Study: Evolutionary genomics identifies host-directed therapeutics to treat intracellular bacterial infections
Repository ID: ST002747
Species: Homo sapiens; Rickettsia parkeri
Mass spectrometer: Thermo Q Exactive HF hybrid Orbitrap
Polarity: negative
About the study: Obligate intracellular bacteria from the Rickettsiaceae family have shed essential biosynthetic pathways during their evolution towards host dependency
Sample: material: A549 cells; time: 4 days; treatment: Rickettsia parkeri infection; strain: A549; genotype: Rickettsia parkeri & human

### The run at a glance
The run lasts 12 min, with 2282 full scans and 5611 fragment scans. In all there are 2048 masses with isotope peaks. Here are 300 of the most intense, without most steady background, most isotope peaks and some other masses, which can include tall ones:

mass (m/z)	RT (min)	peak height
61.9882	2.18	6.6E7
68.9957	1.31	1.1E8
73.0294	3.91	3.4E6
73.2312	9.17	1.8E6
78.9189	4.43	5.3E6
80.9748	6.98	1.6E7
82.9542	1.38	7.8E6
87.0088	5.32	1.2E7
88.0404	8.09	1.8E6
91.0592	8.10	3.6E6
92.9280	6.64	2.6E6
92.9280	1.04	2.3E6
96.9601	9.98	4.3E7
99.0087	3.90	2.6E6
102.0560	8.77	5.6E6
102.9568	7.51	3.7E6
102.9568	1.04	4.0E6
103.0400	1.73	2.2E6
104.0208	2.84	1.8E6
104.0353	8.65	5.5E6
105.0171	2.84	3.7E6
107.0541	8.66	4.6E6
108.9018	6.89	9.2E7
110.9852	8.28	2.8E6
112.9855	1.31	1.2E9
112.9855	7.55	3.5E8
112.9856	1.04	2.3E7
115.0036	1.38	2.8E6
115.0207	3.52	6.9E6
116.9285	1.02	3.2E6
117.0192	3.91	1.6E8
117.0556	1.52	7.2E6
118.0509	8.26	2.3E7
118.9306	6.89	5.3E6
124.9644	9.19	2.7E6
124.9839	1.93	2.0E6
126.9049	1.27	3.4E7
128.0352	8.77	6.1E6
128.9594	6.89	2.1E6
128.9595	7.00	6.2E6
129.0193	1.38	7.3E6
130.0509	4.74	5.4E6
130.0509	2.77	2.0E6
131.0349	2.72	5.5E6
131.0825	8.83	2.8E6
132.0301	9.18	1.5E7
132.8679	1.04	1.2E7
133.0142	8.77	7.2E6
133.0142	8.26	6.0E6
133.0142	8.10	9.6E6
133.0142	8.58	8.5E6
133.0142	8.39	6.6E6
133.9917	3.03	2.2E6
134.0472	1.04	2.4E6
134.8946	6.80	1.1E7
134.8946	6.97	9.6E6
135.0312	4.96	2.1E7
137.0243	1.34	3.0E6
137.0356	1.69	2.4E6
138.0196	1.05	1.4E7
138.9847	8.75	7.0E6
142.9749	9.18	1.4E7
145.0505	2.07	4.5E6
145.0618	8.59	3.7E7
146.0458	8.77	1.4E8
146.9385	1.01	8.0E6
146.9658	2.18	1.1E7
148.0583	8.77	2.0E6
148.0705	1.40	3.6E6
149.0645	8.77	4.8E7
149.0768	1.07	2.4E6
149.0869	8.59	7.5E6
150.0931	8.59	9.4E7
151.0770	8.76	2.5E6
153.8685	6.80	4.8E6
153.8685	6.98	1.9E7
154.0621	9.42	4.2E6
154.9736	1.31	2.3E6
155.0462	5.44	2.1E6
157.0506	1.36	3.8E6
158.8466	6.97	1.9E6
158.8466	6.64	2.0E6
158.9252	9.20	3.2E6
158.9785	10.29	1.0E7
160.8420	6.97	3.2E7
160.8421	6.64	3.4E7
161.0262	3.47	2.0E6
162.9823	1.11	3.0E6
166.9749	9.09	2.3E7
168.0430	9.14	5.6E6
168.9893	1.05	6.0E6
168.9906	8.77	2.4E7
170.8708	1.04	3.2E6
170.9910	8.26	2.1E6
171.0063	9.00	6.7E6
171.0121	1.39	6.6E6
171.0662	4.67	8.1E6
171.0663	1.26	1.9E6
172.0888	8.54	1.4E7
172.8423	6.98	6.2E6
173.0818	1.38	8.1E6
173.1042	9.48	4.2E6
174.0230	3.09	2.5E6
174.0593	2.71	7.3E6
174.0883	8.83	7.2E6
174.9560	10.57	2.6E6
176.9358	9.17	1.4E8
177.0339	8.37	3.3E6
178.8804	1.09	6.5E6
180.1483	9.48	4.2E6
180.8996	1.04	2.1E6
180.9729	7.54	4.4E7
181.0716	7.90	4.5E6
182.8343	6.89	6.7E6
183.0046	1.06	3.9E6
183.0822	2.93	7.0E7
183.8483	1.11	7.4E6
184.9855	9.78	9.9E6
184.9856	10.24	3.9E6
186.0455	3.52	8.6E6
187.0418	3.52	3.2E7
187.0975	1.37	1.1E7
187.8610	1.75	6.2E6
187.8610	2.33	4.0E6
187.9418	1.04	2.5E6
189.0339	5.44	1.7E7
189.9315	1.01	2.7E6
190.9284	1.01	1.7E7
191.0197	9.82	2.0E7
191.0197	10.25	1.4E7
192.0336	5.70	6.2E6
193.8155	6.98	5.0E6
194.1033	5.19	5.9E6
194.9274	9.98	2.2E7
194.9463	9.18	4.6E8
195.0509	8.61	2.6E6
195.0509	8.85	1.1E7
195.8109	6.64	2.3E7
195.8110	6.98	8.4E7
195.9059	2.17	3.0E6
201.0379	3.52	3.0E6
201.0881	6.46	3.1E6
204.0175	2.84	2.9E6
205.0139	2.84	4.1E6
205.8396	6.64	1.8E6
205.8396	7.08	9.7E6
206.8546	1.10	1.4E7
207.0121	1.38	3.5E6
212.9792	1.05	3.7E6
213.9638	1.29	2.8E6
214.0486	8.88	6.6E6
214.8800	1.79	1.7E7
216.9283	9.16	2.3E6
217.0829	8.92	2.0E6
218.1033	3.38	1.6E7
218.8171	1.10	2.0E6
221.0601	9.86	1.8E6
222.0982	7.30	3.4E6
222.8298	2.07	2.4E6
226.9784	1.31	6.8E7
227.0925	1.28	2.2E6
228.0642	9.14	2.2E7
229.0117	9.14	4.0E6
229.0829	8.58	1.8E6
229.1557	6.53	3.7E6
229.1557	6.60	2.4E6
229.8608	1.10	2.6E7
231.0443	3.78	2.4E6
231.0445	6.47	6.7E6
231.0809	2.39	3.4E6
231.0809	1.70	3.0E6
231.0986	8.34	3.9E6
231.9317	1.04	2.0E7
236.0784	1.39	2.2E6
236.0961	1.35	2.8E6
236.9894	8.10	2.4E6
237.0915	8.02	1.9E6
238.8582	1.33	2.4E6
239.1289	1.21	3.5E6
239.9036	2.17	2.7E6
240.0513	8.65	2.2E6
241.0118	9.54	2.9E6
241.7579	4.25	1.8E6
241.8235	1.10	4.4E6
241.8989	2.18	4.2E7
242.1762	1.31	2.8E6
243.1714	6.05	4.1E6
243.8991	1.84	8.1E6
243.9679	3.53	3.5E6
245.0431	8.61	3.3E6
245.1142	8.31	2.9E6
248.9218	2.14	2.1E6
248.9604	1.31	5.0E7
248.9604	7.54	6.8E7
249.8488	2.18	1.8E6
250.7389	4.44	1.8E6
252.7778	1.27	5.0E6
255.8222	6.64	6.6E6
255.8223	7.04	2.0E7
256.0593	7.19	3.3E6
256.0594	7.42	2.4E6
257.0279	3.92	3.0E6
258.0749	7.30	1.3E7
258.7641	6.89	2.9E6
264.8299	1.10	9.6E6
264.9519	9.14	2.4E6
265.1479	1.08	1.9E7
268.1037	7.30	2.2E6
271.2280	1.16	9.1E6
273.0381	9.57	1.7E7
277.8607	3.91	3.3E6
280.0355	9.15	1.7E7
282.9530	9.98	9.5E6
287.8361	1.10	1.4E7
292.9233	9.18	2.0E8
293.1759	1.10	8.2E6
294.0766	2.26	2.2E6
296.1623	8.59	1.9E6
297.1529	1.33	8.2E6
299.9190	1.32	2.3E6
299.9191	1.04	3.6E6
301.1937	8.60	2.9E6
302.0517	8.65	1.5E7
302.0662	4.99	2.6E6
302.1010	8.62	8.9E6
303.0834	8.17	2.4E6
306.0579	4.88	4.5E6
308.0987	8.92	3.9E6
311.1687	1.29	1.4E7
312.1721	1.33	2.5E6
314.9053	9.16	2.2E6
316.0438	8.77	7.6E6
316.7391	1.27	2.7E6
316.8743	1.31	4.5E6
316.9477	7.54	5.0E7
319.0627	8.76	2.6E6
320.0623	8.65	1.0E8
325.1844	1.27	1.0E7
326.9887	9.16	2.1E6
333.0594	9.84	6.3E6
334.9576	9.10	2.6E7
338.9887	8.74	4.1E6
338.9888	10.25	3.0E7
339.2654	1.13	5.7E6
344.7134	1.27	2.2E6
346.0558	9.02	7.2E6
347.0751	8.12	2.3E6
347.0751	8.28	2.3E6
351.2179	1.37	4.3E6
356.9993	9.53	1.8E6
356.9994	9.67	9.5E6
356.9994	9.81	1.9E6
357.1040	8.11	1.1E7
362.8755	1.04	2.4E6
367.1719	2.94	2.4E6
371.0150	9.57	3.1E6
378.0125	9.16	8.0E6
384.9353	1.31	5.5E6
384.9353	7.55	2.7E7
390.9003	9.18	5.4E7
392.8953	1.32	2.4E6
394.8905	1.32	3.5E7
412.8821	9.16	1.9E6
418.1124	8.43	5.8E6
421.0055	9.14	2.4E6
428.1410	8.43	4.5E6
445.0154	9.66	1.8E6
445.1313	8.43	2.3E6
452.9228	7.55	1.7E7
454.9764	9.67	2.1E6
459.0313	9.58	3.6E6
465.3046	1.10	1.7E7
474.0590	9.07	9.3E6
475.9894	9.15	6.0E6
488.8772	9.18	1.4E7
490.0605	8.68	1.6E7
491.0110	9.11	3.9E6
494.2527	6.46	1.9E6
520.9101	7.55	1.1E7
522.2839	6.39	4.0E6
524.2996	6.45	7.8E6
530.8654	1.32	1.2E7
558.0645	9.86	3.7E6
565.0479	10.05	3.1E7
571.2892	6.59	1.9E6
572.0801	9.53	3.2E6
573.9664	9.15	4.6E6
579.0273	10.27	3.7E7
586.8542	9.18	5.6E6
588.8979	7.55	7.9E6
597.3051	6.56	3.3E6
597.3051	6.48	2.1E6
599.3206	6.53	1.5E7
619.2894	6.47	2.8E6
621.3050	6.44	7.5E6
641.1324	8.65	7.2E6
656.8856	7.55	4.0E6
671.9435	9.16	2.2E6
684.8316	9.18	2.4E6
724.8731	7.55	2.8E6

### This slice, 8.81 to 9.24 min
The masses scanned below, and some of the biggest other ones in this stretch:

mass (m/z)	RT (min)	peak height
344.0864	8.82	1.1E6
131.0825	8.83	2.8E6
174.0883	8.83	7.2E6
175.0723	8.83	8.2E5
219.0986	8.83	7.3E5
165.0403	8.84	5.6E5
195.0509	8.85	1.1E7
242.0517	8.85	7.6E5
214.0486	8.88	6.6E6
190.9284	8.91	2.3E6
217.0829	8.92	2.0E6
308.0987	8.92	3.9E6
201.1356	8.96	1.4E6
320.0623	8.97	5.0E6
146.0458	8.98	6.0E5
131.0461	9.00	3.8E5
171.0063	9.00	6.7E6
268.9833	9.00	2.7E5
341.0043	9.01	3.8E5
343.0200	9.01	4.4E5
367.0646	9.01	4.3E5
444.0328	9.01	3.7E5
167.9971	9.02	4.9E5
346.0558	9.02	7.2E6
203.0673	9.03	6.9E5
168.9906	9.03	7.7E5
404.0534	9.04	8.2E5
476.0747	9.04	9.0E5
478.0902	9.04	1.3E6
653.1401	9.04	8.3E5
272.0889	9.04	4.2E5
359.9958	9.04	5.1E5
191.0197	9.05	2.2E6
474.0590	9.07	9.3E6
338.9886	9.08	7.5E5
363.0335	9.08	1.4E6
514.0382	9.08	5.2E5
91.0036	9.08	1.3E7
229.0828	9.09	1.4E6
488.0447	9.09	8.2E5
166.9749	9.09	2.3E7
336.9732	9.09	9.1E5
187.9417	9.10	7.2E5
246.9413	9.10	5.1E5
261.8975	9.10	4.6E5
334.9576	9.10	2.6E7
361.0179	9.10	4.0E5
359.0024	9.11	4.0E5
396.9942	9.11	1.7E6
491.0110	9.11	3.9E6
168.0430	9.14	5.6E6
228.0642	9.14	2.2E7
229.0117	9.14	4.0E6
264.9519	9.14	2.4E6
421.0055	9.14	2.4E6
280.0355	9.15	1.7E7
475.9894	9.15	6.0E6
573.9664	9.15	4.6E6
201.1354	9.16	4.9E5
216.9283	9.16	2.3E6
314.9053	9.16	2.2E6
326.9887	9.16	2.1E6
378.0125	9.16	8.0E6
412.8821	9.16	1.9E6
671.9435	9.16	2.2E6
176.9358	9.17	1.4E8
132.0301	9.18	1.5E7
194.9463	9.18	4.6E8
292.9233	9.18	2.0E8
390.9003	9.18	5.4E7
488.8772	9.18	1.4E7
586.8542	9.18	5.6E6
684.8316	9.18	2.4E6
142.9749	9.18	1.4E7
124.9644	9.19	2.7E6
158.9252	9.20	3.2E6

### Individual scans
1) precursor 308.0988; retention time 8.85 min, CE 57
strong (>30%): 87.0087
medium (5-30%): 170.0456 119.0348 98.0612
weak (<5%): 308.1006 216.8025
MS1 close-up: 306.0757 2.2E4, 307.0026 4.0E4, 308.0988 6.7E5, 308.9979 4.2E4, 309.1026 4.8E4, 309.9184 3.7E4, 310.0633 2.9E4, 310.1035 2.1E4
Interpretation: [M-H]- of C11H19NO9, probably N-acetylneuraminate, CC(=O)NC1C(O)CC(O)(C(=O)O)OC1C(O)C(O)CO. Confidence 0.80. Likely class: Organooxygen compounds.
Chance of each structure for C11H19NO9 [M-H]-:
  N-acetylneuraminate, CC(=O)NC1C(O)CC(O)(C(=O)O)OC1C(O)C(O)CO (80%)
  Aceneuramic acid, CC(=O)NC(C(O)CC(=O)C(=O)O)C(O)C(O)C(O)CO (8%)
  other (12%)
Annotated peaks:
  m/z 308.1006 precursor
  m/z 170.0456 C7H8NO4-
  m/z 119.0348 C4H7O4-
  m/z 98.0612 C5H8NO-
  m/z 87.0087 C3H3O3-

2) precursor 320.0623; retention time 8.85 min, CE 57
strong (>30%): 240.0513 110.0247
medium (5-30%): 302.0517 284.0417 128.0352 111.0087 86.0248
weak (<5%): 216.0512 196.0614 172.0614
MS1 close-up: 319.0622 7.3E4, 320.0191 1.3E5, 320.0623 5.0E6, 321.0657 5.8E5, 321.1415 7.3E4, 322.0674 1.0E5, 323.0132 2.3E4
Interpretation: C11H14NO10-; most likely C11H15NO10 as [M-H]-. No structure assigned. Confidence 1.00.
Chance of each structure for C11H15NO10 [M-H]-:
  O=C(O)CCC(NC(=O)CC(O)(CC(=O)O)C(=O)O)C(=O)O (47%)
  O=C(O)CCC(NC(=O)C(O)(CC(=O)O)CC(=O)O)C(=O)O (30%)
  other (23%)
Annotated peaks:
  m/z 302.0517 C11H12NO9-
  m/z 284.0417 C11H10NO8-
  m/z 240.0513 C10H10NO6-
  m/z 128.0352 C5H6NO3-
  m/z 111.0087 C5H3O3-
  m/z 110.0247 C5H4NO2-
  m/z 86.0248 C3H4NO2-

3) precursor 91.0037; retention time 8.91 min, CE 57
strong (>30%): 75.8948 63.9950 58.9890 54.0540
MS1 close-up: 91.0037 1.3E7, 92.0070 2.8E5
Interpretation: Tentative composition C2H3O4-. Some main peaks are unassigned, so the spectrum may be mixed.

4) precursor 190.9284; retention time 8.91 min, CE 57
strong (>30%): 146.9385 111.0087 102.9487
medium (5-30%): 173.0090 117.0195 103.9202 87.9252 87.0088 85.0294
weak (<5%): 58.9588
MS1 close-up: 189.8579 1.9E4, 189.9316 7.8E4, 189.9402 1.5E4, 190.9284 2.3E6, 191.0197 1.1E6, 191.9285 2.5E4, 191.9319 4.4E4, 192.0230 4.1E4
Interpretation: Reads as inorganic or metal-containing ion. Confidence 0.80.

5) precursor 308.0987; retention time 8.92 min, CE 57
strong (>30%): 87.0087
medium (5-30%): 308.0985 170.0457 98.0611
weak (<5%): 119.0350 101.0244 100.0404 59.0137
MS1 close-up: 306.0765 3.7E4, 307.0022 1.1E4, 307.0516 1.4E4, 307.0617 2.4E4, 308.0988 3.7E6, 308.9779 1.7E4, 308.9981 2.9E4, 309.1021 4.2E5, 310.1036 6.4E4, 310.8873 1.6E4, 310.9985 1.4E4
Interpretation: [M-H]-, C11H19NO9, CC(=O)NC1C(O)CC(O)(C(=O)O)OC1C(O)C(O)CO, N-acetylneuraminate [level 2] Alternative with the same formula: Aceneuramic acid (CC(=O)NC(C(O)CC(=O)C(=O)O)C(O)C(O)C(O)CO). Compound class: Organooxygen compounds.
Annotated peaks:
  m/z 308.0985 precursor
  m/z 170.0457 C7H8NO4-
  m/z 119.0350 C4H7O4-
  m/z 101.0244 C4H5O3-
  m/z 100.0404 C4H6NO2-
  m/z 98.0611 C5H8NO-
  m/z 87.0087 C3H3O3-
  m/z 59.0137 C2H3O2-

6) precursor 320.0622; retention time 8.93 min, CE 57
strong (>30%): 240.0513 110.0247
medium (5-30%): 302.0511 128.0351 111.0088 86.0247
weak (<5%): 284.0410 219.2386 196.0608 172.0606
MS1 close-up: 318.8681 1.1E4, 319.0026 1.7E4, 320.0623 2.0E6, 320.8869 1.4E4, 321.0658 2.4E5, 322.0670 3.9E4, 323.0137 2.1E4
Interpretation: C11H14NO10-; most likely C11H15NO10 as [M-H]-. No structure assigned. Confidence 1.00. Likely class: Carboxylic acids and derivatives.
Chance of each structure for C11H15NO10 [M-H]-:
  O=C(O)CCC(NC(=O)CC(O)(CC(=O)O)C(=O)O)C(=O)O (47%)
  O=C(O)CCC(NC(=O)C(O)(CC(=O)O)CC(=O)O)C(=O)O (30%)
  other (23%)
Annotated peaks:
  m/z 302.0511 C11H12NO9-
  m/z 240.0513 C10H10NO6-
  m/z 128.0351 C5H6NO3-
  m/z 111.0088 C5H3O3-
  m/z 110.0247 C5H4NO2-
  m/z 86.0247 C3H4NO2-

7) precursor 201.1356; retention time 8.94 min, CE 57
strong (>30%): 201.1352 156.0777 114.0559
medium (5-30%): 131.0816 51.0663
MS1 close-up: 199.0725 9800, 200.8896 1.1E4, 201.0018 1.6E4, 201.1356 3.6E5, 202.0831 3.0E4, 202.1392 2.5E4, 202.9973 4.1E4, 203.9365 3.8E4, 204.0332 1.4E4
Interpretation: C8H17N4O2-; most likely C8H18N4O2 as [M-H]-. No structure assigned. Confidence 1.00. Likely class: Carboxylic acids and derivatives.
Chance of each structure for C8H18N4O2 [M-H]-:
  N,N-dimethylarginine, [H]N=C(NCCCC(N)C(=O)O)N(C)C (14%)
  other (86%)
Annotated peaks:
  m/z 201.1352 precursor
  m/z 156.0777 C6H10N3O2-
  m/z 131.0816 C5H11N2O2-
  m/z 114.0559 C5H8NO2-

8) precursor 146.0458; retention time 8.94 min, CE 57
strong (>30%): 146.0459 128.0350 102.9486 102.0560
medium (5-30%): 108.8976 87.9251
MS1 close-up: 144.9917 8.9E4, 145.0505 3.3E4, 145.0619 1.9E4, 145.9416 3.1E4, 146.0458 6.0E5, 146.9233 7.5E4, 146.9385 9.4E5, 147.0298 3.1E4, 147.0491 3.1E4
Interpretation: [M-H]- of C5H9NO4: glutamic acid, NC(CCC(=O)O)C(=O)O. Confidence 0.90. Likely class: Carboxylic acids and derivatives.
Chance of each structure for C5H9NO4 [M-H]-:
  glutamic acid, NC(CCC(=O)O)C(=O)O (90%)
  other (10%)
Annotated peaks:
  m/z 146.0459 precursor
  m/z 128.0350 C5H6NO3-
  m/z 102.0560 C4H8NO2-

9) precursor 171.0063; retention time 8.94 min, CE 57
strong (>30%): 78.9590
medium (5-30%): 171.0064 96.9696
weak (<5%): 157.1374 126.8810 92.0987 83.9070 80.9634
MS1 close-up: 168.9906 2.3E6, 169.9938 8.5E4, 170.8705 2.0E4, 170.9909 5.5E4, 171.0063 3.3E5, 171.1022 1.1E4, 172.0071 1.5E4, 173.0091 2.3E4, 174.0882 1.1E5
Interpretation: C3H8O6P-; most likely C3H9O6P as [M-H]-. No structure assigned. Confidence 1.00.
Chance of each structure for C3H9O6P [M-H]-:
  Glycerol 3-phosphate, O=P(O)(O)OCC(O)CO (32%)
  Glycerol 2-phosphate, O=P(O)(O)OC(CO)CO (13%)
  1,1-dihydroxypropan-2-yl dihydrogen phosphate, CC(OP(=O)(O)O)C(O)O (3%)
  other (52%)
Annotated peaks:
  m/z 171.0064 precursor
  m/z 96.9696 H2O4P-
  m/z 78.9590 O3P-

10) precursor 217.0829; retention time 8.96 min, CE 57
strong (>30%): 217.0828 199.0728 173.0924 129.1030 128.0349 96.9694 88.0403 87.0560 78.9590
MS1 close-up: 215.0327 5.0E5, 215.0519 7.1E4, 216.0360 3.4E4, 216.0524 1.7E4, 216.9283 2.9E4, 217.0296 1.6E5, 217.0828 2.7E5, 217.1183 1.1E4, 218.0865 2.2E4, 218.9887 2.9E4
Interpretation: [M-H]- of C8H14N2O5; probably Alanine glutamate, CC(N)C(=O)NC(CCC(=O)O)C(=O)O or a near isomer. Confidence 0.82. Likely class: Carboxylic acids and derivatives.
Annotated peaks:
  m/z 217.0828 precursor
  m/z 199.0728 C8H11N2O4-
  m/z 173.0924 C7H13N2O3-
  m/z 129.1030 C6H13N2O-
  m/z 128.0349 C5H6NO3-
  m/z 88.0403 C3H6NO2-
  m/z 87.0560 C3H7N2O-

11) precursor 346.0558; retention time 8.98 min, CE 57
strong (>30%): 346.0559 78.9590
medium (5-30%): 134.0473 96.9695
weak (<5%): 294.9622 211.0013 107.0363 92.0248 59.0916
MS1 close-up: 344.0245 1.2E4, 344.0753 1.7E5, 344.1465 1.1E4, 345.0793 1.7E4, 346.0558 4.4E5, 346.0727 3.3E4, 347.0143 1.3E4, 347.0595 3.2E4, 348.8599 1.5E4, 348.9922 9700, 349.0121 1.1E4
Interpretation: Composition C10H13N5O7P-; not identified further. Confidence 1.00. Likely class: Purine nucleotides.
Annotated peaks:
  m/z 346.0559 precursor
  m/z 134.0473 C5H4N5-
  m/z 96.9695 H2O4P-
  m/z 78.9590 O3P-

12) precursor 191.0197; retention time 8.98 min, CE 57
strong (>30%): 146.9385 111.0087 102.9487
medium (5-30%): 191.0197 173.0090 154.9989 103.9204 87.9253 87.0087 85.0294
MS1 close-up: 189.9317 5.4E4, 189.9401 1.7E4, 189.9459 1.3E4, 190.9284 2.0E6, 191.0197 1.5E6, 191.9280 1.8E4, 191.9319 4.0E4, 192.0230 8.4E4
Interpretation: C6H7O7-; most likely C6H8O7 as [M-H]-. No structure assigned. Some main peaks are unassigned, so the spectrum may be mixed. The spectrum may be mixed.

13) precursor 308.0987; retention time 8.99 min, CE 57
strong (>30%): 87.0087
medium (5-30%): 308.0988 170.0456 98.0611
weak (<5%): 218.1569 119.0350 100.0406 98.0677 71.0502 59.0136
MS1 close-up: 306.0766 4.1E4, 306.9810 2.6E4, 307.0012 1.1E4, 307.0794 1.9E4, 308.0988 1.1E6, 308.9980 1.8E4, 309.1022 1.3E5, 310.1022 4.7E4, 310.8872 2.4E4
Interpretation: N-acetylneuraminate, C11H19NO9, [M-H]-, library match (level 2). SMILES CC(=O)NC1C(O)CC(O)(C(=O)O)OC1C(O)C(O)CO Could also be Aceneuramic acid (CC(=O)NC(C(O)CC(=O)C(=O)O)C(O)C(O)C(O)CO).
Annotated peaks:
  m/z 308.0988 precursor
  m/z 170.0456 C7H8NO4-
  m/z 119.0350 C4H7O4-
  m/z 100.0406 C4H6NO2-
  m/z 98.0611 C5H8NO-
  m/z 87.0087 C3H3O3-
  m/z 59.0136 C2H3O2-

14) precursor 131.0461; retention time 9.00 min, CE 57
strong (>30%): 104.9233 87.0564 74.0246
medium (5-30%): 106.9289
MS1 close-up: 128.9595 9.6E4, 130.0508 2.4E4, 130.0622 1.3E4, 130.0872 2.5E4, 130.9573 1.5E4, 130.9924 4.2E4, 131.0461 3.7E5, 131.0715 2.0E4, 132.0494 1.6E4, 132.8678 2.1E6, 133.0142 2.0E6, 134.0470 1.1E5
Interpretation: C4H7N2O3-; most likely C4H8N2O3 as [M-H]-. No structure assigned. Confidence 0.98.
Chance of each structure for C4H8N2O3 [M-H]-:
  Glycyl-glycine, NCC(=O)NCC(=O)O (38%)
  other (62%)
Annotated peaks:
  m/z 87.0564 C3H7N2O-
  m/z 74.0246 C2H4NO2-

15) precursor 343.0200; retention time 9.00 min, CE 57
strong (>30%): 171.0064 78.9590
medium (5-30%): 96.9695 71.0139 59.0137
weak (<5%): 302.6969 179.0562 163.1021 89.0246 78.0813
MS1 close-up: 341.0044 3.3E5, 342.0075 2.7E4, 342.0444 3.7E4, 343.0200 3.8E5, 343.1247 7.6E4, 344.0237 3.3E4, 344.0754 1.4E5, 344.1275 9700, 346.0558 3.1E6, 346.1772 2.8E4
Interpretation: Elutes with scan 9, and the two masses fit one molecule, C3H9O6P, as [M-H]- there and [2M-H]- here. So this ion is probably C6H17O12P2-.
Annotated peaks:
  m/z 179.0562 C6H11O6-
  m/z 171.0064 C3H8O6P-
  m/z 96.9695 H2O4P-
  m/z 89.0246 C3H5O3-
  m/z 78.9590 O3P-
  m/z 71.0139 C3H3O2-
  m/z 59.0137 C2H3O2-

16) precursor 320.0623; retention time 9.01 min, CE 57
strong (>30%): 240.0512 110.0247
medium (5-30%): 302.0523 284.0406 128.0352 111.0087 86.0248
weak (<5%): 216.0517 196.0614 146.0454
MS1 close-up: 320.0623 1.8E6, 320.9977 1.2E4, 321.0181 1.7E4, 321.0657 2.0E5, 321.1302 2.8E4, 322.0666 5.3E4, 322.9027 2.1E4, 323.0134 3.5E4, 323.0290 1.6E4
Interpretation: C11H14NO10-; most likely C11H15NO10 as [M-H]-. No structure assigned. Confidence 1.00. Likely class: Carboxylic acids and derivatives.
Chance of each structure for C11H15NO10 [M-H]-:
  O=C(O)CCC(NC(=O)CC(O)(CC(=O)O)C(=O)O)C(=O)O (47%)
  O=C(O)CCC(NC(=O)C(O)(CC(=O)O)CC(=O)O)C(=O)O (30%)
  other (23%)
Annotated peaks:
  m/z 302.0523 C11H12NO9-
  m/z 284.0406 C11H10NO8-
  m/z 240.0512 C10H10NO6-
  m/z 196.0614 C9H10NO4-
  m/z 128.0352 C5H6NO3-
  m/z 111.0087 C5H3O3-
  m/z 110.0247 C5H4NO2-
  m/z 86.0248 C3H4NO2-

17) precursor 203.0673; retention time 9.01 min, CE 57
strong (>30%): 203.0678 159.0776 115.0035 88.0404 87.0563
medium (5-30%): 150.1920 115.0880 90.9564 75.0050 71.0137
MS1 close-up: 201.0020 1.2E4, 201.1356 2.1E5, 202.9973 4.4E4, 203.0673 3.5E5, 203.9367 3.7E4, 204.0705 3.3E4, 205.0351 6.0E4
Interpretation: Composition C7H11N2O5-; not identified further. Confidence 1.00. Likely class: Carboxylic acids and derivatives.
Annotated peaks:
  m/z 203.0678 precursor
  m/z 159.0776 C6H11N2O3-
  m/z 115.0880 C5H11N2O-
  m/z 115.0035 C4H3O4-
  m/z 88.0404 C3H6NO2-
  m/z 87.0563 C3H7N2O-
  m/z 71.0137 C3H3O2-

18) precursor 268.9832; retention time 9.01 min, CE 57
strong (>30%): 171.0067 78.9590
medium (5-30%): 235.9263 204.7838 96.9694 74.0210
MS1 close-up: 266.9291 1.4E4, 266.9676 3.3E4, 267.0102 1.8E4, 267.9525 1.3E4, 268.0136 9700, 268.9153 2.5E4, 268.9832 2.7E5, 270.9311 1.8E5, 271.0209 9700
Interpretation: Reads as inorganic or metal-containing ion. Confidence 0.80.

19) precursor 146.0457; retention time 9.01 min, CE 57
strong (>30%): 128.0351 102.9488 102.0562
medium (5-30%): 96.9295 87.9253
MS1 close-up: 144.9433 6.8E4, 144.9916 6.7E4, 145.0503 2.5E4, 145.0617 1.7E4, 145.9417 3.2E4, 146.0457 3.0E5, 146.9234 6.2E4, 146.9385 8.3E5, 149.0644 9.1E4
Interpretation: [M-H]- of C5H9NO4: glutamic acid, NC(CCC(=O)O)C(=O)O. Confidence 0.90. Likely class: Carboxylic acids and derivatives.
Chance of each structure for C5H9NO4 [M-H]-:
  glutamic acid, NC(CCC(=O)O)C(=O)O (90%)
  other (10%)
Annotated peaks:
  m/z 128.0351 C5H6NO3-
  m/z 102.0562 C4H8NO2-

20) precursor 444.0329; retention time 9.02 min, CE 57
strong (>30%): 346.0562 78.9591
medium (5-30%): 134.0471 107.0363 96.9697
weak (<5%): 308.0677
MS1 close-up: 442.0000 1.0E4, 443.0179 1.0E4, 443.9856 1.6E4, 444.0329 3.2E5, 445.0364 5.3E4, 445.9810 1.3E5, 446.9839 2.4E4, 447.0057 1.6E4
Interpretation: C10H16N5O11P2-; most likely C10H17N5O11P2 as [M-H]-. No structure assigned. Confidence 0.72.
Chance of each structure for C10H17N5O11P2 [M-H]-:
  Nc1ncnc2c1NC(O)N2C1OC(COP(=O)(O)OP(=O)(O)O)C(O)C1O (12%)
  NC1=NC(OP(=O)(O)O)c2ncn(C3OC(COP(=O)(O)O)C(O)C3O)c2N1 (in silico) (9%)
  N=C1Nc2c(ncn2C2OC(COP(=O)(O)OP(=O)(O)O)C(O)C2O)C(O)N1 (8%)
  other (71%)
Annotated peaks:
  m/z 346.0562 C10H13N5O7P-
  m/z 134.0471 C5H4N5-
  m/z 107.0363 C4H3N4-
  m/z 96.9697 H2O4P-
  m/z 78.9591 O3P-

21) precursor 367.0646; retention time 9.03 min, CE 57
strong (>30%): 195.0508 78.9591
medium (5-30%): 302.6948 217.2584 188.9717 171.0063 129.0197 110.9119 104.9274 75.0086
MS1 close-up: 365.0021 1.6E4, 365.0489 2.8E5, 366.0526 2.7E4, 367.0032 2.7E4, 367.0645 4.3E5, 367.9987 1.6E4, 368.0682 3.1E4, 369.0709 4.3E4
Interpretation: Tentative composition C9H20O13P-. This ion alone may not settle the call. Confidence 0.73.
Annotated peaks:
  m/z 195.0508 C6H11O7-
  m/z 171.0063 C3H8O6P-
  m/z 129.0197 C5H5O4-
  m/z 78.9591 O3P-
  m/z 75.0086 C2H3O3-

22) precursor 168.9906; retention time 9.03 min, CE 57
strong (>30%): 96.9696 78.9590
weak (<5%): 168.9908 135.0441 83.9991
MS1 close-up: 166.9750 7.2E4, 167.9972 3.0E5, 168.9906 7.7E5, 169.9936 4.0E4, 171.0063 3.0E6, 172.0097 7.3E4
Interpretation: Tentatively Glyceraldehyde 3-phosphate, O=CC(O)COP(=O)(O)O (C3H7O6P, [M-H]-). Confidence 0.61.
Chance of each structure for C3H7O6P [M-H]-:
  Glyceraldehyde 3-phosphate, O=CC(O)COP(=O)(O)O (61%)
  other (39%)
Annotated peaks:
  m/z 168.9908 precursor
  m/z 96.9696 H2O4P-
  m/z 78.9590 O3P-

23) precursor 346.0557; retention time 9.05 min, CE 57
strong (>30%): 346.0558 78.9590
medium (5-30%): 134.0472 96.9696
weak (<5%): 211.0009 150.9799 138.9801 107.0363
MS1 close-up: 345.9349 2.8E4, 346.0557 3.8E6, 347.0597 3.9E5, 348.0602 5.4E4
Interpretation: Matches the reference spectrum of adenosine 5'-monophosphate. Formula C10H14N5O7P, ion [M-H]-, structure Nc1ncnc2c1ncn2C1OC(COP(=O)(O)O)C(O)C1O. The spectrum does not separate it from 3'-AMP (Nc1ncnc2c1ncn2C1OC(CO)C(OP(=O)(O)O)C1O).
Annotated peaks:
  m/z 346.0558 precursor
  m/z 211.0009 C5H8O7P-
  m/z 150.9799 C3H4O5P-
  m/z 138.9801 C2H4O5P-
  m/z 134.0472 C5H4N5-
  m/z 96.9696 H2O4P-
  m/z 78.9590 O3P-

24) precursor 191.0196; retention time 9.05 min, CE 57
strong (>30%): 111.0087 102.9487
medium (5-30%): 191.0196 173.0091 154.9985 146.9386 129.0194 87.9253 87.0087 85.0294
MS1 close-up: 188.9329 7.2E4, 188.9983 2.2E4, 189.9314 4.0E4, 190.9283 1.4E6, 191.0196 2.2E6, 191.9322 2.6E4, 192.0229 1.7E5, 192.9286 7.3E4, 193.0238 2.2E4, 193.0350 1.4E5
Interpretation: C6H7O7-; most likely C6H8O7 as [M-H]-. No structure assigned. Confidence 1.00. Likely class: Carboxylic acids and derivatives.
Chance of each structure for C6H8O7 [M-H]-:
  Citric acid, O=C(O)CC(O)(CC(=O)O)C(=O)O (28%)
  Isocitric acid, O=C(O)CC(C(=O)O)C(O)C(=O)O (14%)
  2-(dioxiran-3-ylmethyl)-2-hydroxybutanedioic acid, O=C(O)CC(O)(CC1OO1)C(=O)O (3%)
  other (55%)
Annotated peaks:
  m/z 191.0196 precursor
  m/z 173.0091 C6H5O6-
  m/z 129.0194 C5H5O4-
  m/z 111.0087 C5H3O3-
  m/z 87.0087 C3H3O3-
  m/z 85.0294 C4H5O2-

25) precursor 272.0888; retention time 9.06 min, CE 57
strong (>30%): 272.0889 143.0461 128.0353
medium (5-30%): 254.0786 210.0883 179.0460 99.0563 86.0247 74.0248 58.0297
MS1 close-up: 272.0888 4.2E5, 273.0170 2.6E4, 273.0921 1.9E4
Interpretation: Composition C10H14N3O6-; not identified further. Confidence 1.00. Likely class: Carboxylic acids and derivatives.
Annotated peaks:
  m/z 272.0889 precursor
  m/z 254.0786 C10H12N3O5-
  m/z 210.0883 C9H12N3O3-
  m/z 179.0460 C8H7N2O3-
  m/z 143.0461 C5H7N2O3-
  m/z 128.0353 C5H6NO3-
  m/z 99.0563 C4H7N2O-
  m/z 86.0247 C3H4NO2-
  m/z 74.0248 C2H4NO2-
  m/z 58.0297 C2H4NO-

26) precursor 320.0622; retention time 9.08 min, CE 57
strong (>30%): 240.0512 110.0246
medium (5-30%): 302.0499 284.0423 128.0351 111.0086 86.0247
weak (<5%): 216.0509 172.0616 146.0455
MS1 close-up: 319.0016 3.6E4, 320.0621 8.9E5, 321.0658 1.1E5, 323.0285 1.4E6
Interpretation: C11H14NO10-; most likely C11H15NO10 as [M-H]-. No structure assigned. Confidence 1.00. Likely class: Carboxylic acids and derivatives.
Chance of each structure for C11H15NO10 [M-H]-:
  O=C(O)CCC(NC(=O)CC(O)(CC(=O)O)C(=O)O)C(=O)O (47%)
  O=C(O)CCC(NC(=O)C(O)(CC(=O)O)CC(=O)O)C(=O)O (30%)
  other (23%)
Annotated peaks:
  m/z 240.0512 C10H10NO6-
  m/z 128.0351 C5H6NO3-
  m/z 111.0086 C5H3O3-
  m/z 110.0246 C5H4NO2-
  m/z 86.0247 C3H4NO2-

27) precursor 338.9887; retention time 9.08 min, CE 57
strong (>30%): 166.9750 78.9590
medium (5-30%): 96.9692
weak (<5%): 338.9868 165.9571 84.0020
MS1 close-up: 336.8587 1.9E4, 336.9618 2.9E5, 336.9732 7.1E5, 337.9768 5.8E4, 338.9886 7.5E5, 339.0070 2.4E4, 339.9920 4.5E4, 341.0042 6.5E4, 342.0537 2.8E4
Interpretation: C6H13O12P2-; most likely C6H14O12P2 as [M-H]-. No structure assigned. Confidence 0.86.
Chance of each structure for C6H14O12P2 [M-H]-:
  1,6-di-O-phosphono-fructose, O=C(COP(=O)(O)O)C(O)C(O)C(O)COP(=O)(O)O (11%)
  Fosfructose, O=P(O)(O)OCC1OC(O)(COP(=O)(O)O)C(O)C1O (8%)
  Fructose 2,6-bisphosphate, O=P(O)(O)OCC1OC(CO)(OP(=O)(O)O)C(O)C1O (5%)
  Glucose-1,6-diphosphate, O=P(O)(O)OCC1OC(OP(=O)(O)O)C(O)C(O)C1O (4%)
  other (72%)
Annotated peaks:
  m/z 338.9868 precursor
  m/z 166.9750 C3H4O6P-
  m/z 96.9692 H2O4P-
  m/z 78.9590 O3P-

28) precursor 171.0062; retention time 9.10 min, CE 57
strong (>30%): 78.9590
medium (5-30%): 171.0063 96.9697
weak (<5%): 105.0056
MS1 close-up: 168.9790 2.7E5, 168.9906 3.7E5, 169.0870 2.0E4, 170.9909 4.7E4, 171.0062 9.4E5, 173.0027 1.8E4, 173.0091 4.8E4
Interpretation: C3H8O6P-; most likely C3H9O6P as [M-H]-. No structure assigned. Confidence 0.97.
Chance of each structure for C3H9O6P [M-H]-:
  Glycerol 3-phosphate, O=P(O)(O)OCC(O)CO (38%)
  Glycerol 2-phosphate, O=P(O)(O)OC(CO)CO (15%)
  1,1-dihydroxypropan-2-yl dihydrogen phosphate, CC(OP(=O)(O)O)C(O)O (9%)
  other (38%)
Annotated peaks:
  m/z 171.0063 precursor
  m/z 96.9697 H2O4P-
  m/z 78.9590 O3P-

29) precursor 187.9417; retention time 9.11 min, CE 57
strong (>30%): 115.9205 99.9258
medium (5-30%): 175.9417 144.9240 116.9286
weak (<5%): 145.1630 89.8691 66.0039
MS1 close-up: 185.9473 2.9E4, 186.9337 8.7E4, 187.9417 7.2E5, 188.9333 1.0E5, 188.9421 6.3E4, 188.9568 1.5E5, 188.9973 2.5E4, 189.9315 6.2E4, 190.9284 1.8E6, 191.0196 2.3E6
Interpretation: Reads as inorganic or metal-containing ion. Confidence 0.80.

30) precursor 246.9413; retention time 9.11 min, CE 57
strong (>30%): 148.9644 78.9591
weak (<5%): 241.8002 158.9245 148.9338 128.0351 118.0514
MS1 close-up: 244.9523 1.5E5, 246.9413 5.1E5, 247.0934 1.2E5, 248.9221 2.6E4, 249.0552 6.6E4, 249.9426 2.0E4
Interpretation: C3H5O9P2-; most likely C3H6O9P2 as [M-H]-. No structure assigned. Confidence 0.98.
Chance of each structure for C3H6O9P2 [M-H]-:
  2-[hydroxy(phosphonooxy)phosphoryl]oxyprop-2-enoic acid, C=C(OP(=O)(O)OP(=O)(O)O)C(=O)O (22%)
  cDPG, O=C(O)C1COP(=O)(O)OP(=O)(O)O1 (4%)
  other (74%)
Annotated peaks:
  m/z 148.9644 C3H2O5P-
  m/z 78.9591 O3P-

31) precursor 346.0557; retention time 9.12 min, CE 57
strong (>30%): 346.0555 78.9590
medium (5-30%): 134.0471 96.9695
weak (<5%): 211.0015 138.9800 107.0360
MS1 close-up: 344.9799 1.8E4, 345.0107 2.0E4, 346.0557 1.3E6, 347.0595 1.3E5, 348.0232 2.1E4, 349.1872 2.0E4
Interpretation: [M-H]- of C10H14N5O7P, probably adenosine 5'-monophosphate, Nc1ncnc2c1ncn2C1OC(COP(=O)(O)O)C(O)C1O. Confidence 0.86. Likely class: Purine nucleotides.
Chance of each structure for C10H14N5O7P [M-H]-:
  adenosine 5'-monophosphate, Nc1ncnc2c1ncn2C1OC(COP(=O)(O)O)C(O)C1O (86%)
  other (14%)
Annotated peaks:
  m/z 346.0555 precursor
  m/z 134.0471 C5H4N5- deprotonated adenine
  m/z 96.9695 H2O4P- dihydrogen phosphate
  m/z 78.9590 O3P- metaphosphate

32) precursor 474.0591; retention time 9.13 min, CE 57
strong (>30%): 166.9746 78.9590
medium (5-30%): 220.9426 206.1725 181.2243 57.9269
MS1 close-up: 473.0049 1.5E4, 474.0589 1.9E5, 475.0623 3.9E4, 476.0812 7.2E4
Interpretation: Reads as inorganic or metal-containing ion. Confidence 0.65.

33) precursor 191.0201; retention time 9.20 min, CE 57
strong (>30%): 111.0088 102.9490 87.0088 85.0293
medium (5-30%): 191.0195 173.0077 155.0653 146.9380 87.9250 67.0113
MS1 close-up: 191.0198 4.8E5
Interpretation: C6H8O7, seen as [M-H]-. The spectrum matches Citric acid, O=C(O)CC(O)(CC(=O)O)C(=O)O (MSI level 2).
Annotated peaks:
  m/z 191.0195 precursor
  m/z 111.0088 C5H3O3-
  m/z 87.0088 C3H3O3-
  m/z 85.0293 C4H5O2-

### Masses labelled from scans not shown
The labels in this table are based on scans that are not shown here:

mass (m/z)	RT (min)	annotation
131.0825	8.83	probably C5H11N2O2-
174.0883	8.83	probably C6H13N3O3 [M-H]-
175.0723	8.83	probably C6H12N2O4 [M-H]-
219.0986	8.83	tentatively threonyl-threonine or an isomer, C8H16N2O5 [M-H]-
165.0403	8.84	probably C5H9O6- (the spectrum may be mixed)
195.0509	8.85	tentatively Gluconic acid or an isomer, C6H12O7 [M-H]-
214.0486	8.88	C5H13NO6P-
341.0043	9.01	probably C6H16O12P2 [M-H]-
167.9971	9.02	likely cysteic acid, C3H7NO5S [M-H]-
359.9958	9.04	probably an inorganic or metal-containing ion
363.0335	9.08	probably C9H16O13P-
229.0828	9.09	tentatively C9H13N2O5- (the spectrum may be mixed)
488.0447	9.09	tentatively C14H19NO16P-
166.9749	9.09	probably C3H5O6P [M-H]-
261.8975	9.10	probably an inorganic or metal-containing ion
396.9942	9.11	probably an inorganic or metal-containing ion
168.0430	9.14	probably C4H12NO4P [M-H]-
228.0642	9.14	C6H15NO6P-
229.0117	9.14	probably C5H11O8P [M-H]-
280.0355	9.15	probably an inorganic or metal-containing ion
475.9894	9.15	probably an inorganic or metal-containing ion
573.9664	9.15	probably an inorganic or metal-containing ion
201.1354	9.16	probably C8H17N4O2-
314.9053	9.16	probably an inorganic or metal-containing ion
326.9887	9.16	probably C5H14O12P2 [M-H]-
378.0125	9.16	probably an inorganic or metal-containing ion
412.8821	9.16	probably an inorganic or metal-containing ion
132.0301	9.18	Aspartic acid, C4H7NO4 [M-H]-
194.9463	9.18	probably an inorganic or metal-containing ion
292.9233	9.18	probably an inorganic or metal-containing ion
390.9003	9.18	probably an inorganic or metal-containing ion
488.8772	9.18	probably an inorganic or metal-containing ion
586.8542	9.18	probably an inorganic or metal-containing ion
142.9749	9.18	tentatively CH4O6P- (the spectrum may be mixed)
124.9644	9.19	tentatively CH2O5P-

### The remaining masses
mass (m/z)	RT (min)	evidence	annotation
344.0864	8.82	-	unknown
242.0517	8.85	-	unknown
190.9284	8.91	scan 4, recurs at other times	probably an inorganic or metal-containing ion (perhaps background, or a peak's tail)
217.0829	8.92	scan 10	likely Alanine glutamate or an isomer, C8H14N2O5 [M-H]-
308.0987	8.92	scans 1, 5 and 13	likely N-acetylneuraminate, C11H19NO9 [M-H]-
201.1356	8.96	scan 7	probably C8H18N4O2 [M-H]-
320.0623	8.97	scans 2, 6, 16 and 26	probably C11H15NO10 [M-H]-
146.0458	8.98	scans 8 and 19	glutamic acid, C5H9NO4 [M-H]-
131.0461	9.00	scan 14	probably C4H8N2O3 [M-H]-
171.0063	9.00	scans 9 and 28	probably C3H9O6P [M-H]-
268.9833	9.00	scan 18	probably an inorganic or metal-containing ion
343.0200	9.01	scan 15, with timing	probably [2M-H]- of the molecule that gives 171.0063 (C3H9O6P)
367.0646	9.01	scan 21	tentatively C9H20O13P-
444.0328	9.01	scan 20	probably C10H17N5O11P2 [M-H]-
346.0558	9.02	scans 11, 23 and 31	putatively adenosine 5'-monophosphate or an isomer, C10H14N5O7P [M-H]-
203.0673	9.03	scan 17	C7H11N2O5-
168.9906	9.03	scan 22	tentatively Glyceraldehyde 3-phosphate, C3H7O6P [M-H]-
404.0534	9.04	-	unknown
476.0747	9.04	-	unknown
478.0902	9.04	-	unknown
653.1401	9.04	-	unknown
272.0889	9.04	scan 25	C10H14N3O6-
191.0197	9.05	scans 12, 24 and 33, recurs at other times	putatively Citric acid, C6H8O7 [M-H]- (perhaps background, or a peak's tail)
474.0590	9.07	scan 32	probably an inorganic or metal-containing ion
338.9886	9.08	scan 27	probably C6H14O12P2 [M-H]-
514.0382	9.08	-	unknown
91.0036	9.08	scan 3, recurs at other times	tentatively C2H3O4- (the spectrum may be mixed) (perhaps background, or a peak's tail)
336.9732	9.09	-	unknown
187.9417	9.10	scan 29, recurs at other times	probably an inorganic or metal-containing ion (perhaps background, or a peak's tail)
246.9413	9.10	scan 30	probably C3H6O9P2 [M-H]-
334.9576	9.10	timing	probably [2M-H]- of the molecule that gives 166.9749 (C3H5O6P)
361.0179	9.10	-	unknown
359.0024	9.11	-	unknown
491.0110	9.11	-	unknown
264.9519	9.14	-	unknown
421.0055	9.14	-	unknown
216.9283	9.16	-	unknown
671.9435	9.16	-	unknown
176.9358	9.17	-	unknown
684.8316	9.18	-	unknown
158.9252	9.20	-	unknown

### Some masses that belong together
- At 9.00 min, 2 masses probably come from one molecule, C3H9O6P: 171.0063 [M-H]- and 343.0200 [2M-H]-.
- At 9.09 min, 2 masses probably come from one molecule, C3H5O6P: 166.9749 [M-H]- and 334.9576 [2M-H]-.